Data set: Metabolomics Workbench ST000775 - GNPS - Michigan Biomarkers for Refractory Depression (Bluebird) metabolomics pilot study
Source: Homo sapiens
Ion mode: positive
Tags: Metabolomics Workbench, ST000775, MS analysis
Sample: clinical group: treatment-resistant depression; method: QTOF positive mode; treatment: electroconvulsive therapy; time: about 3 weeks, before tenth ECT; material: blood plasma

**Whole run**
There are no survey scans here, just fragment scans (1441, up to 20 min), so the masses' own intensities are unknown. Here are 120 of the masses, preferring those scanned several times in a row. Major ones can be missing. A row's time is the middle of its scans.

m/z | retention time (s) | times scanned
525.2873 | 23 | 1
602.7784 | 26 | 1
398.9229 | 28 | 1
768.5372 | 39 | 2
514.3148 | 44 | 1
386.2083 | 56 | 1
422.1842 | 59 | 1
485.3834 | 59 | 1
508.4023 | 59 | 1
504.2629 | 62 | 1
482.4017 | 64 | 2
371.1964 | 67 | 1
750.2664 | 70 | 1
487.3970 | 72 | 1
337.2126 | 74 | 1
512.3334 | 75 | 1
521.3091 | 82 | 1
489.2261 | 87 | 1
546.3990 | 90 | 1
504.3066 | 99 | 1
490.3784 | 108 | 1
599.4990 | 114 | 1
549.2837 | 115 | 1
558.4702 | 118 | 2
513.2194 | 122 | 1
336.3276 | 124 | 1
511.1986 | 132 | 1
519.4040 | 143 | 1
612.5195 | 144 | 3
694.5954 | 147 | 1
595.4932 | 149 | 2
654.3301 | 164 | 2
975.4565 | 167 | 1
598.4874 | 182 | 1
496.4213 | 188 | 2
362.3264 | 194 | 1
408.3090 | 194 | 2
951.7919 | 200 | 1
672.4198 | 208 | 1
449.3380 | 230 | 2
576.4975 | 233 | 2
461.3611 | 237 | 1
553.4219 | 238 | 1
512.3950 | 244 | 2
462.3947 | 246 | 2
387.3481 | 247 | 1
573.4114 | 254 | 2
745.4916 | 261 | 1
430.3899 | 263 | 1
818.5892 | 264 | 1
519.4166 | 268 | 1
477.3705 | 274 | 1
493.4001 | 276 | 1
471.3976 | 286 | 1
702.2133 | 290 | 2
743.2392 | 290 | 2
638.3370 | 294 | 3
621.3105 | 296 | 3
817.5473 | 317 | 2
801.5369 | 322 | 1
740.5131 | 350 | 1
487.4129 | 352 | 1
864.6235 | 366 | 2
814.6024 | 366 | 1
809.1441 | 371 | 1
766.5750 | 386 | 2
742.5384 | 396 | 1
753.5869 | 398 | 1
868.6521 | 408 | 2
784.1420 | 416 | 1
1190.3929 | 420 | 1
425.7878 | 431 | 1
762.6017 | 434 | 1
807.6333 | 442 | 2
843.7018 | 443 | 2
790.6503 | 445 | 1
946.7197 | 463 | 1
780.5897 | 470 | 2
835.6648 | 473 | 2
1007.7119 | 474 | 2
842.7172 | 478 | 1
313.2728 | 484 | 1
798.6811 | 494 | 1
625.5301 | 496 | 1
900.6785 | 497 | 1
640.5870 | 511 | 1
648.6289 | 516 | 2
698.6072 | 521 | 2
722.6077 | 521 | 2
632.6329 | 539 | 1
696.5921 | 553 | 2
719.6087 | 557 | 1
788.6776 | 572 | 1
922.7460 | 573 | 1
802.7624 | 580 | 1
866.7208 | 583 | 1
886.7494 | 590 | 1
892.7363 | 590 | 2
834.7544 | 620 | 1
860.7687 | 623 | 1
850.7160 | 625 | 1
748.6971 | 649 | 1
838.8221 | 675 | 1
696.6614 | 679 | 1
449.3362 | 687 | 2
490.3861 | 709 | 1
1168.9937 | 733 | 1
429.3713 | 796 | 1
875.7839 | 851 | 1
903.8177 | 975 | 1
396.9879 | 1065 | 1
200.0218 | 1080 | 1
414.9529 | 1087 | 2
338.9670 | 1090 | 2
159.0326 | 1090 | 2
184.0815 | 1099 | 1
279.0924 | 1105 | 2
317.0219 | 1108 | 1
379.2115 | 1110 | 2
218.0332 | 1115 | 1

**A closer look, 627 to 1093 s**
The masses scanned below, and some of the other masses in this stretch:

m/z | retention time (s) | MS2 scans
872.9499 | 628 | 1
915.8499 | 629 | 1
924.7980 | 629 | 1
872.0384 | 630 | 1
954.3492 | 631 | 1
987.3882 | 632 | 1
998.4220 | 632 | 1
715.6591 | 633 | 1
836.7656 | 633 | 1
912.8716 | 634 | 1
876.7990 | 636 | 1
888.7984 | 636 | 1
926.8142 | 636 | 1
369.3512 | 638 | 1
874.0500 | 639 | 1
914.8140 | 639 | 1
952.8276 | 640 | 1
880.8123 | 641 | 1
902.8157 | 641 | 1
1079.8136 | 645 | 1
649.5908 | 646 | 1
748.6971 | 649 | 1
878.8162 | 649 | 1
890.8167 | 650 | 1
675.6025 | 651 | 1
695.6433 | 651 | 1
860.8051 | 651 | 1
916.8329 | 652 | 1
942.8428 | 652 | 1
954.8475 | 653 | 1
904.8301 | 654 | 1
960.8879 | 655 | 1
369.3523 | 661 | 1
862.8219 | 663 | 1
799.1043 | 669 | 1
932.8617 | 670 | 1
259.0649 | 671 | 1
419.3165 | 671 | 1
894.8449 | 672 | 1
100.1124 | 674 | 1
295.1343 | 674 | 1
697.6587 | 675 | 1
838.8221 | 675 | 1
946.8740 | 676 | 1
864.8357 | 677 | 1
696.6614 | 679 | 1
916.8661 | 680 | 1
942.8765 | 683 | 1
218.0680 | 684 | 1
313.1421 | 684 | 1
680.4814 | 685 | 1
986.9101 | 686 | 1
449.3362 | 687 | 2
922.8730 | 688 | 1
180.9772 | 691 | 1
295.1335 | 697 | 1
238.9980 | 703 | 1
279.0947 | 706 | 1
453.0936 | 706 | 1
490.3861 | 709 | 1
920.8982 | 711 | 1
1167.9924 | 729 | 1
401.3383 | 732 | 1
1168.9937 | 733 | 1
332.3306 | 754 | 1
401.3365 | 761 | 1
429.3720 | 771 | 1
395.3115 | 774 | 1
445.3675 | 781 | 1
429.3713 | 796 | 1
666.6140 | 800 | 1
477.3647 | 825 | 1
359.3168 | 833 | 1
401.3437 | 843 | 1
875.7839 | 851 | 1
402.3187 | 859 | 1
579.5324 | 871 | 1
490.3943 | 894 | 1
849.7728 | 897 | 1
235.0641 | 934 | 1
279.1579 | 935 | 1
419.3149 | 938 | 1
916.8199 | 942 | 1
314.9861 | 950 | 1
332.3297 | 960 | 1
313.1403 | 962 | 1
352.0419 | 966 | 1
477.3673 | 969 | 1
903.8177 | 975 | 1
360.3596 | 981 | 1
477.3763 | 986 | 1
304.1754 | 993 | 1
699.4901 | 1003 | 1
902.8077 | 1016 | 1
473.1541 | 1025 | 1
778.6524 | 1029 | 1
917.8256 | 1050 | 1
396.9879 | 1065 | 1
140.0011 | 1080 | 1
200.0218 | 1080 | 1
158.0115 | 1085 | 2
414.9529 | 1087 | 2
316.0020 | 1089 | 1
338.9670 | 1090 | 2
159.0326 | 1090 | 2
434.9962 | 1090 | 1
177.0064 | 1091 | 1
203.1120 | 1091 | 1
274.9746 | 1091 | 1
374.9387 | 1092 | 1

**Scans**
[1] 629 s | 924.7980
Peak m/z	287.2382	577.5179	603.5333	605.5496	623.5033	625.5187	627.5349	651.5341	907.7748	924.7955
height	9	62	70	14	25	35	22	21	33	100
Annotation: triacylglycerol; TG 56:6; C59H102O6; [M+NH4]+.
Fragment ions:
  m/z 287.2382 C20H31O+
  m/z 577.5179 C37H69O4+
  m/z 603.5333 C39H71O4+
  m/z 605.5496 C39H73O4+
  m/z 623.5033 C41H67O4+
  m/z 625.5187 C41H69O4+
  m/z 627.5349 C41H71O4+
  m/z 651.5341 C43H71O4+
  m/z 907.7748 C59H103O6+
  m/z 924.7955 precursor

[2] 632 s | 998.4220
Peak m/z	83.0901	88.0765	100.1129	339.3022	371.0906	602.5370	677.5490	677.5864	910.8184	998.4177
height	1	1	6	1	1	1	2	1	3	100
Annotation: By mass alone: 100.1129 C6H14N+, 88.0765 C4H10NO+. No confident formula. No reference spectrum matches.

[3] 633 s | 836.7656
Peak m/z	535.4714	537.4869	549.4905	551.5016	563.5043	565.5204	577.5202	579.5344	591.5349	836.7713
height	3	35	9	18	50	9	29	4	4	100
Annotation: Lipid: TG 49:1 (C52H98O6, [M+NH4]+).
Fragment ions:
  m/z 535.4714 C34H63O4+
  m/z 537.4869 C34H65O4+
  m/z 549.4905 C35H65O4+
  m/z 551.5016 C35H67O4+
  m/z 563.5043 C36H67O4+
  m/z 565.5204 C36H69O4+
  m/z 577.5202 C37H69O4+
  m/z 579.5344 C37H71O4+
  m/z 591.5349 C38H71O4+
  m/z 836.7713 precursor

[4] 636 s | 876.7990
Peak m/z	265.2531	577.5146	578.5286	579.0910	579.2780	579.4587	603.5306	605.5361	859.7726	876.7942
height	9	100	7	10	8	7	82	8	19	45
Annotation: Ion formula probably C55H106NO6+. Another ion of the same compound would help confirm this.

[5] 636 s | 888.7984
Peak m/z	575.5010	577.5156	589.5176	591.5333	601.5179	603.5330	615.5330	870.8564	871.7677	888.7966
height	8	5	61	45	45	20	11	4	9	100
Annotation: Level 3: TG 53:3 | C56H102O6 | [M+NH4]+.
Fragment ions:
  m/z 589.5176 C38H69O4+
  m/z 591.5333 C38H71O4+
  m/z 601.5179 C39H69O4+
  m/z 603.5330 C39H71O4+
  m/z 615.5330 C40H71O4+
  m/z 888.7966 precursor

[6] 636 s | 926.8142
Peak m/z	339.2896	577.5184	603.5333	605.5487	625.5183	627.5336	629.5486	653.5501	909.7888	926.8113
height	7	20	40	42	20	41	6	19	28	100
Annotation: Level 3: TG 56:5 | C59H104O6 | [M+NH4]+.
Fragment ions:
  m/z 339.2896 C21H39O3+
  m/z 577.5184 C37H69O4+
  m/z 603.5333 C39H71O4+
  m/z 605.5487 C39H73O4+
  m/z 625.5183 C41H69O4+
  m/z 627.5336 C41H71O4+
  m/z 629.5486 C41H73O4+
  m/z 653.5501 C43H73O4+
  m/z 909.7888 C59H105O6+
  m/z 926.8113 precursor

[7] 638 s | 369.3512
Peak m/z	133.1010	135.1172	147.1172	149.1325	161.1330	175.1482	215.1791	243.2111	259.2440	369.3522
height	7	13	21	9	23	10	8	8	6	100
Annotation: Composition C27H45+; not identified further. Class: Steroids and steroid derivatives.
Fragment ions:
  m/z 133.1010 C10H13+
  m/z 135.1172 C10H15+
  m/z 147.1172 C11H15+
  m/z 149.1325 C11H17+
  m/z 161.1330 C12H17+
  m/z 175.1482 C13H19+
  m/z 215.1791 C16H23+
  m/z 243.2111 C18H27+
  m/z 259.2440 C19H31+
  m/z 369.3522 precursor

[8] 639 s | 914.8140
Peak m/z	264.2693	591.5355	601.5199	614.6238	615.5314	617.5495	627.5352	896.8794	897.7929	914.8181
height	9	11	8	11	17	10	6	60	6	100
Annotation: [M+NH4]+ of TG 55:4, C58H104O6 (rule-based lipid annotation).
Fragment ions:
  m/z 264.2693 C18H34N+
  m/z 591.5355 C38H71O4+
  m/z 601.5199 C39H69O4+
  m/z 614.6238 C42H80NO+
  m/z 617.5495 C40H73O4+
  m/z 627.5352 C41H71O4+
  m/z 897.7929 C58H105O6+
  m/z 914.8181 precursor

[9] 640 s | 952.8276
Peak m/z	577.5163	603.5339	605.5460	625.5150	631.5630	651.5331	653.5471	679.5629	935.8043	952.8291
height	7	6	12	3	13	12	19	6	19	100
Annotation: Ion formula probably C61H108NO6+. What was isolated is the M+2 isotope of that ion.

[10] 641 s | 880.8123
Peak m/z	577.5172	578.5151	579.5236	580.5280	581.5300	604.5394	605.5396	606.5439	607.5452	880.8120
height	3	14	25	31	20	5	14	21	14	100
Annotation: Ion formula probably C55H108NO6+. What was isolated is the M+2 isotope of that ion.

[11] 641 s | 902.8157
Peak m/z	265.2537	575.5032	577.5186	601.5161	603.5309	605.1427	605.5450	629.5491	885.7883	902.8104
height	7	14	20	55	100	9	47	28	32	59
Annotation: triacylglycerol; TG 54:3; C57H104O6; [M+NH4]+.
Fragment ions:
  m/z 265.2537 C18H33O+
  m/z 575.5032 C37H67O4+
  m/z 577.5186 C37H69O4+
  m/z 629.5491 C41H73O4+
  m/z 885.7883 C57H105O6+
  m/z 902.8104 precursor

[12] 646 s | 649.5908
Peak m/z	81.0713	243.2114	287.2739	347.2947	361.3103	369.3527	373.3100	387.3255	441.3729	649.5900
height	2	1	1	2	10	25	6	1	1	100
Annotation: Tentatively the lipid CE 18:2 (C45H76O2, [M+H]+).
Fragment ions:
  m/z 243.2114 C18H27+
  m/z 287.2739 C21H35+
  m/z 347.2947 C23H39O2+
  m/z 361.3103 C24H41O2+
  m/z 369.3527 C27H45+
  m/z 373.3100 C25H41O2+
  m/z 387.3255 C26H43O2+
  m/z 441.3729 C30H49O2+
  m/z 649.5900 precursor

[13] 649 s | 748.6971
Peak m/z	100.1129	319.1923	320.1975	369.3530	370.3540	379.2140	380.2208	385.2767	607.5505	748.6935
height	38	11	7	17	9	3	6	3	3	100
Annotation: Ion formula probably C51H90NO2+.
Fragment ions:
  m/z 369.3530 C27H45+
  m/z 748.6935 precursor

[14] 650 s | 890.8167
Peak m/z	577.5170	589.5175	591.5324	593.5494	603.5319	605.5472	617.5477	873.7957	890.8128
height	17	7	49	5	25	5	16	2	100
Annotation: [M+NH4]+ of TG 53:2, C56H104O6 (rule-based lipid annotation). Only the total of carbons and double bonds is known.
Fragment ions:
  m/z 577.5170 C37H69O4+
  m/z 589.5175 C38H69O4+
  m/z 591.5324 C38H71O4+
  m/z 593.5494 C38H73O4+
  m/z 873.7957 C56H105O6+
  m/z 890.8128 precursor

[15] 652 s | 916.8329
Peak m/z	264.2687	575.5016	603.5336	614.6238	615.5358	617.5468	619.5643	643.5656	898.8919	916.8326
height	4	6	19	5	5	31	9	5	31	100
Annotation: triacylglycerol; TG 55:3; C58H106O6; [M+NH4]+. Only the total of carbons and double bonds is known.
Fragment ions:
  m/z 264.2687 C18H34N+
  m/z 575.5016 C37H67O4+
  m/z 603.5336 C39H71O4+
  m/z 614.6238 C42H80NO+
  m/z 615.5358 C40H71O4+
  m/z 619.5643 C40H75O4+
  m/z 643.5656 C42H75O4+
  m/z 916.8326 precursor

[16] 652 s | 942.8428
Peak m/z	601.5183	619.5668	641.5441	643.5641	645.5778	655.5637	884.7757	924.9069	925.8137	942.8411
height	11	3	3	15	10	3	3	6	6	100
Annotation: The ion is best explained as C60H112NO6+.
Fragment ions:
  m/z 601.5183 C39H69O4+
  m/z 619.5668 C40H75O4+
  m/z 643.5641 C42H75O4+
  m/z 655.5637 C43H75O4+
  m/z 884.7757 C56H102NO6+
  m/z 942.8411 precursor

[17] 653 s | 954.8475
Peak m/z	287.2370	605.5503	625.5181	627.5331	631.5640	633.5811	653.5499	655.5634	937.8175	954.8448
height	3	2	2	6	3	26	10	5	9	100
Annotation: Composition C61H112NO6+; not identified further. Class: Glycerolipids.
Fragment ions:
  m/z 287.2370 C20H31O+
  m/z 605.5503 C39H73O4+
  m/z 625.5181 C41H69O4+
  m/z 627.5331 C41H71O4+
  m/z 631.5640 C41H75O4+
  m/z 633.5811 C41H77O4+
  m/z 653.5499 C43H73O4+
  m/z 655.5634 C43H75O4+
  m/z 954.8448 precursor

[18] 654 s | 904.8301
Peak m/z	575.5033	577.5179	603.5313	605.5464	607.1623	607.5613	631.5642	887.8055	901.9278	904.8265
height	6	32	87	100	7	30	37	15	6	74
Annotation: Lipid: TG 54:2 (C57H106O6, [M+NH4]+).
Fragment ions:
  m/z 575.5033 C37H67O4+
  m/z 577.5179 C37H69O4+
  m/z 631.5642 C41H75O4+
  m/z 887.8055 C57H107O6+
  m/z 904.8265 precursor

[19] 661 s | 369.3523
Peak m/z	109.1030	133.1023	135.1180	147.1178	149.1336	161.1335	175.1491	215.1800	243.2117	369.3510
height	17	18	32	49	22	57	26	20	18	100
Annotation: Composition C27H45+; not identified further. Class: Steroids and steroid derivatives.
Fragment ions:
  m/z 133.1023 C10H13+
  m/z 135.1180 C10H15+
  m/z 147.1178 C11H15+
  m/z 149.1336 C11H17+
  m/z 161.1335 C12H17+
  m/z 175.1491 C13H19+
  m/z 215.1800 C16H23+
  m/z 243.2117 C18H27+
  m/z 369.3510 precursor

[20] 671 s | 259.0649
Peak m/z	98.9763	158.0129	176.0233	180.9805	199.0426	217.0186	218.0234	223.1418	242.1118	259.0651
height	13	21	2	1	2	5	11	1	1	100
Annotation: Likely iron adduct ion: FeC13H17NO+.

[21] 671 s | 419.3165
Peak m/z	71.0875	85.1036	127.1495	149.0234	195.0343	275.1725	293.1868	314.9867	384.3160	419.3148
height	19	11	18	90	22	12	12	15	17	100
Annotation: Composition C26H43O4+; not identified further.

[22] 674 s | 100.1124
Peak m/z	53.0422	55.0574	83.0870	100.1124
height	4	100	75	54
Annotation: Composition C6H14N+; not identified further.

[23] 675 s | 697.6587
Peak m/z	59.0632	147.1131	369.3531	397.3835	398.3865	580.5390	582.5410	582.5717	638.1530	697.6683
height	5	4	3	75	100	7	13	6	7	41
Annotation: Ranked ion formulas (unconfirmed): C46H85N2O2+ 0.21. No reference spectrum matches.

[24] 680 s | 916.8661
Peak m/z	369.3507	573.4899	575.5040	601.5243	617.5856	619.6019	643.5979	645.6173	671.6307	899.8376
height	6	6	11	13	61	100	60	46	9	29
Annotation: Ion formula probably C59H114NO5+.
Fragment ions:
  m/z 369.3507 C27H45+
  m/z 575.5040 C37H67O4+
  m/z 617.5856 C41H77O3+
  m/z 619.6019 C41H79O3+
  m/z 645.6173 C43H81O3+

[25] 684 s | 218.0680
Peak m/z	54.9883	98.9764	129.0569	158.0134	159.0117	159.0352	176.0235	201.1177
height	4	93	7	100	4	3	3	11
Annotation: Likely calcium adduct ion: CaC5H17NO4Na+.

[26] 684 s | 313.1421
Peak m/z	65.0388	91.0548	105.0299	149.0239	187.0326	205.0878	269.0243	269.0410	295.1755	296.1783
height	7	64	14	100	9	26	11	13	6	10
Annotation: By mass alone: 91.0548 C7H7+, 65.0388 C5H5+. Often a marker: 91.0548 (benzyl or tropylium); isomers are possible. No confident formula. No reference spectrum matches.

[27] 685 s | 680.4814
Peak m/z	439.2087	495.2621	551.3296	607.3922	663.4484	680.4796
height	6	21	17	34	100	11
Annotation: Ion formula probably C42H67NO4P+. This scan alone may not settle the call.

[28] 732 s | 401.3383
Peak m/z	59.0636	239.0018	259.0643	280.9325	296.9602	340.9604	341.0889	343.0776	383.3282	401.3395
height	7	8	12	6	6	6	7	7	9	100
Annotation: Precursor loses H2O to 383.3282. No confident formula. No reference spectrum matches.

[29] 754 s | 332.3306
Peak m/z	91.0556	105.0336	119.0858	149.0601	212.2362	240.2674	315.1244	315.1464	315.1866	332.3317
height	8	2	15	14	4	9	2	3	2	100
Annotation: Ion formula probably C23H42N+. The call may need more than this one scan.

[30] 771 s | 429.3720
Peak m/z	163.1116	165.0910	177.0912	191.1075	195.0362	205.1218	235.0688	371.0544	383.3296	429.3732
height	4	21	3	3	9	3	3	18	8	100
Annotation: C29H49O2+; most likely C29H48O2 as [M+H]+. No structure assigned. Class: Prenol lipids.
Fragment ions:
  m/z 163.1116 C11H15O+
  m/z 165.0910 C10H13O2+
  m/z 177.0912 C11H13O2+
  m/z 191.1075 C12H15O2+
  m/z 205.1218 C13H17O2+
  m/z 383.3296 C27H43O+
  m/z 429.3732 precursor
Candidates for C29H48O2 [M+H]+, with the chance of each:
  Cc1c(C)c2c(c(C)c1O)CCC(C)(C=CCC(C)CCCC(C)CCCC(C)C)O2 (0.25)
  C=C(C)C(CCC(C)CCCC(C)C)CCC1(C)CCc2c(C)c(O)c(C)c(C)c2O1 (0.03)
  not listed (0.72)

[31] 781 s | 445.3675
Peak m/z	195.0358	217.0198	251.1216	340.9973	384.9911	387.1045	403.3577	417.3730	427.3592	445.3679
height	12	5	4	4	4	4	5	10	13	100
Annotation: Composition C29H49O3+; not identified further.

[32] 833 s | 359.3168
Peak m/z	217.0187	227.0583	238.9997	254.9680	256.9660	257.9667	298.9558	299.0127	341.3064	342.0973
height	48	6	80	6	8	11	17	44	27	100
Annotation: Composition C21H43O4+; not identified further.

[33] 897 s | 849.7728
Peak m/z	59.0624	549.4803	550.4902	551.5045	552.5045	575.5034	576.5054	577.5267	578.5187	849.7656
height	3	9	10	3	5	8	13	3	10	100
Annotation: Ion formula probably C53H102NO6+. What was isolated is the M+1 isotope of that ion.

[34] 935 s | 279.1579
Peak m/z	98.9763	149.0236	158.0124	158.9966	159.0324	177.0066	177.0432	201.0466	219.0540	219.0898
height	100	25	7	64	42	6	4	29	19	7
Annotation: Likely calcium adduct ion: CaC10H27N2O4+.

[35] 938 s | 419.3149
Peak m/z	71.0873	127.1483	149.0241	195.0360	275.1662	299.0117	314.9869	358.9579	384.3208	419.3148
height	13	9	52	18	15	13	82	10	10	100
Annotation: Ion formula probably C26H43O4+. The call may need more than this one scan.

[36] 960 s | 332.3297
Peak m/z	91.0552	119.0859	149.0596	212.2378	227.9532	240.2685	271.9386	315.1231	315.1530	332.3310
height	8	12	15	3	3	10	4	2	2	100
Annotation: Ion formula probably C23H42N+.
Fragment ions:
  m/z 91.0552 C7H7+
  m/z 119.0859 C9H11+
  m/z 212.2378 C14H30N+
  m/z 240.2685 C16H34N+
  m/z 332.3310 precursor

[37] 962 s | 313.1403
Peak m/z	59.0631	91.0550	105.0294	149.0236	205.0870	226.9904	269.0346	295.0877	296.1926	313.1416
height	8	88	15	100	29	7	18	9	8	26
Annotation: By mass alone: 91.0550 C7H7+. Often a marker: 91.0550 (benzyl or tropylium); isomers are possible. Ranked ion formulas (unconfirmed): C14H21N2O6+ 0.10. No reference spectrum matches.

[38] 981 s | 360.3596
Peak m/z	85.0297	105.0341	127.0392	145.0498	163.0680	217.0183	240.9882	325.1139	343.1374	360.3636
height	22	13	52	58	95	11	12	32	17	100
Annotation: No confident formula. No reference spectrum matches.

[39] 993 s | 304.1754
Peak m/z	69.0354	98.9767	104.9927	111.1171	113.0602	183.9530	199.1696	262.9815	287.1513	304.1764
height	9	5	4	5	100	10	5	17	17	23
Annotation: Ranked ion formulas (unconfirmed): C14H26NO6+ 0.70. Assuming C14H26NO6+: peaks explained: 287.1513 C14H23O6+, 199.1696 C12H23O2+, 113.0602 C6H9O2+, 111.1171 C8H15+. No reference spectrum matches.

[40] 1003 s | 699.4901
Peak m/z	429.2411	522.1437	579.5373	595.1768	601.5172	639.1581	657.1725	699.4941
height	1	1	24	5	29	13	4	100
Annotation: C37H73NaO8P+; most likely C37H73O8P as [M+Na]+. No structure assigned. Class: Glycerophospholipids.
Fragment ions:
  m/z 579.5373 C35H72NaO4+
  m/z 601.5172 C37H70NaO4+
  m/z 699.4941 precursor

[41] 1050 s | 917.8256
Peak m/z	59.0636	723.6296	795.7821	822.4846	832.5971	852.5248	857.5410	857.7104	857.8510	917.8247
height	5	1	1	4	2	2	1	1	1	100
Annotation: Ion formula probably C57H109N2O6+. Another ion of the same compound would help confirm this.

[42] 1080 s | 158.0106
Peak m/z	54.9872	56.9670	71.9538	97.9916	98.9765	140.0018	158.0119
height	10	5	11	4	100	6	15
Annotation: Likely inorganic or metal-containing ion.

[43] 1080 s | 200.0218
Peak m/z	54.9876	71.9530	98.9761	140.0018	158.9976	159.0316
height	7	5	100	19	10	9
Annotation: Likely calcium adduct ion: CaC6H10NO4+.

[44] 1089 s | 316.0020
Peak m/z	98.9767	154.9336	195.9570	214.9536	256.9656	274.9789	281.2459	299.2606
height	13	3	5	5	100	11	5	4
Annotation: Likely inorganic or metal-containing ion.

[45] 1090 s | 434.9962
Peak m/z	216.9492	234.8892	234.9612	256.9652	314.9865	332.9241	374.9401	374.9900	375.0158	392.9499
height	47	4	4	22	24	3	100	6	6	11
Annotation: Likely inorganic or metal-containing ion.

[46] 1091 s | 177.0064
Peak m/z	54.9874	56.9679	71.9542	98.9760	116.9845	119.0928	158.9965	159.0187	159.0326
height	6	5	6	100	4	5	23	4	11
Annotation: Likely metal adduct ion.

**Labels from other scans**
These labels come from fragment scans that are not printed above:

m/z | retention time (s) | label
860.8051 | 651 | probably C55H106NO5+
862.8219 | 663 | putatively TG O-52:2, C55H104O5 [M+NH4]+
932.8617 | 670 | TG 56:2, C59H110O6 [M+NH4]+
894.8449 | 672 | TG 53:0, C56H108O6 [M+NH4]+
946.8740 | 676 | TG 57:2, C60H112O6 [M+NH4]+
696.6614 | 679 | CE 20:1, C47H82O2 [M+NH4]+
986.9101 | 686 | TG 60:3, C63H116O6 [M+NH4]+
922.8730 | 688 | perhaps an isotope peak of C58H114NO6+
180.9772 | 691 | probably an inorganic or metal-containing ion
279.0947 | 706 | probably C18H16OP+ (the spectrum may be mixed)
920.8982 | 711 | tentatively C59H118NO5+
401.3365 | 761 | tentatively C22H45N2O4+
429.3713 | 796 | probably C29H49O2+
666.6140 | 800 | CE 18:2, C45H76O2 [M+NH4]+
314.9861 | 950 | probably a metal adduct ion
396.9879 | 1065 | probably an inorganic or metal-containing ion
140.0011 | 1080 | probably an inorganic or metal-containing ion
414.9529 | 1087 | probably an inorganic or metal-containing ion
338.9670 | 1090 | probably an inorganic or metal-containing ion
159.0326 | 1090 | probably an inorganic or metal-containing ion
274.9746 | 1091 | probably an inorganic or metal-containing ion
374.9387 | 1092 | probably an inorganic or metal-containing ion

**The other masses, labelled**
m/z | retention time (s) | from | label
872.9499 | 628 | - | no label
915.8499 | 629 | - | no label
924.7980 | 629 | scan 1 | TG 56:6, C59H102O6 [M+NH4]+
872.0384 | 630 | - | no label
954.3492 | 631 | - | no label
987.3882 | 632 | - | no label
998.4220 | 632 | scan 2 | no label
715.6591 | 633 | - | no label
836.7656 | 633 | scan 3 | TG 49:1, C52H98O6 [M+NH4]+
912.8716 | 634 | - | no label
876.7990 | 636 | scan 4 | tentatively C55H106NO6+
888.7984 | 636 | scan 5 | TG 53:3, C56H102O6 [M+NH4]+
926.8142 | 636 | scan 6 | TG 56:5, C59H104O6 [M+NH4]+
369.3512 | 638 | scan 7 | C27H45+
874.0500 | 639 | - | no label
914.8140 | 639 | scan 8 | TG 55:4, C58H104O6 [M+NH4]+
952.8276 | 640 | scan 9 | perhaps an isotope peak of C61H108NO6+
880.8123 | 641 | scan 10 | perhaps an isotope peak of C55H108NO6+
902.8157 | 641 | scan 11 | TG 54:3, C57H104O6 [M+NH4]+
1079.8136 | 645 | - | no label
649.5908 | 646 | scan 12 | tentatively CE 18:2, C45H76O2 [M+H]+
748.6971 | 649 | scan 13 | tentatively C51H90NO2+
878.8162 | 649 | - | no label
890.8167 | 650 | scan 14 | TG 53:2, C56H104O6 [M+NH4]+
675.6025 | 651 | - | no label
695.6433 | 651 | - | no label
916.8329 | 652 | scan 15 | TG 55:3, C58H106O6 [M+NH4]+
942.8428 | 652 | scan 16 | C60H112NO6+
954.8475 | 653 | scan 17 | C61H112NO6+
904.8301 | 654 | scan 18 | TG 54:2, C57H106O6 [M+NH4]+
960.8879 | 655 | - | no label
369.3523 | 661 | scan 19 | C27H45+
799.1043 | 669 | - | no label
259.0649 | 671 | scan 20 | probably an iron adduct ion
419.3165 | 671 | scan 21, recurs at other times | probably C26H43O4+ (perhaps background, or a peak's tail)
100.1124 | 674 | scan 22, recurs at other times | probably C6H14N+ (perhaps background, or a peak's tail)
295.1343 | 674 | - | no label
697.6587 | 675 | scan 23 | no label
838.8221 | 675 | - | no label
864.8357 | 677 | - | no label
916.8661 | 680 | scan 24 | tentatively C59H114NO5+
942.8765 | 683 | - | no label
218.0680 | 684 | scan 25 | probably a calcium adduct ion
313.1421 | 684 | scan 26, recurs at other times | no label (perhaps background, or a peak's tail)
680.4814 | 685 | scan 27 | tentatively C42H67NO4P+
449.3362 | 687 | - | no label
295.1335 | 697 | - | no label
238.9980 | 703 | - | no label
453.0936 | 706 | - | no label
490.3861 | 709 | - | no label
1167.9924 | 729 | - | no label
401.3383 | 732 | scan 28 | no label
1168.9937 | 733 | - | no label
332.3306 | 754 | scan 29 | tentatively C23H42N+
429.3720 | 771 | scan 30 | probably C29H48O2 [M+H]+
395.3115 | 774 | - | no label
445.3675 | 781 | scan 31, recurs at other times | probably C29H49O3+ (perhaps background, or a peak's tail)
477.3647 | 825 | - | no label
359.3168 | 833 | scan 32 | probably C21H43O4+
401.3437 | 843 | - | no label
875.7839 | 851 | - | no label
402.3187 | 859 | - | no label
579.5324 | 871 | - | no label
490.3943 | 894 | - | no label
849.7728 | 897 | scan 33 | perhaps an isotope peak of C53H102NO6+
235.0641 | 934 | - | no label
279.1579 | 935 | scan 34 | probably a calcium adduct ion
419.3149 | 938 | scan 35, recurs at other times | tentatively C26H43O4+ (perhaps background, or a peak's tail)
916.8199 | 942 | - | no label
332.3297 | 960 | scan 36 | tentatively C23H42N+
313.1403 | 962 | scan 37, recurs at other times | no label (perhaps background, or a peak's tail)
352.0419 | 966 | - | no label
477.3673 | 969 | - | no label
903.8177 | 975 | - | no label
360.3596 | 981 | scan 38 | no label
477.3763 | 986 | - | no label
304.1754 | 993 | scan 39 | no label
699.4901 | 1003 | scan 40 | probably C37H73O8P [M+Na]+
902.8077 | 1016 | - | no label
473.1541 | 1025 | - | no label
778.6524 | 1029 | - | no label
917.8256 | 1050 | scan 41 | tentatively C57H109N2O6+
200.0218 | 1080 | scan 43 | probably a calcium adduct ion
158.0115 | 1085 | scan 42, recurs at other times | probably an inorganic or metal-containing ion (perhaps background, or a peak's tail)
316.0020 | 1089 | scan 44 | probably an inorganic or metal-containing ion
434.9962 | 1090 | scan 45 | probably an inorganic or metal-containing ion
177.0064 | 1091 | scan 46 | probably a metal adduct ion
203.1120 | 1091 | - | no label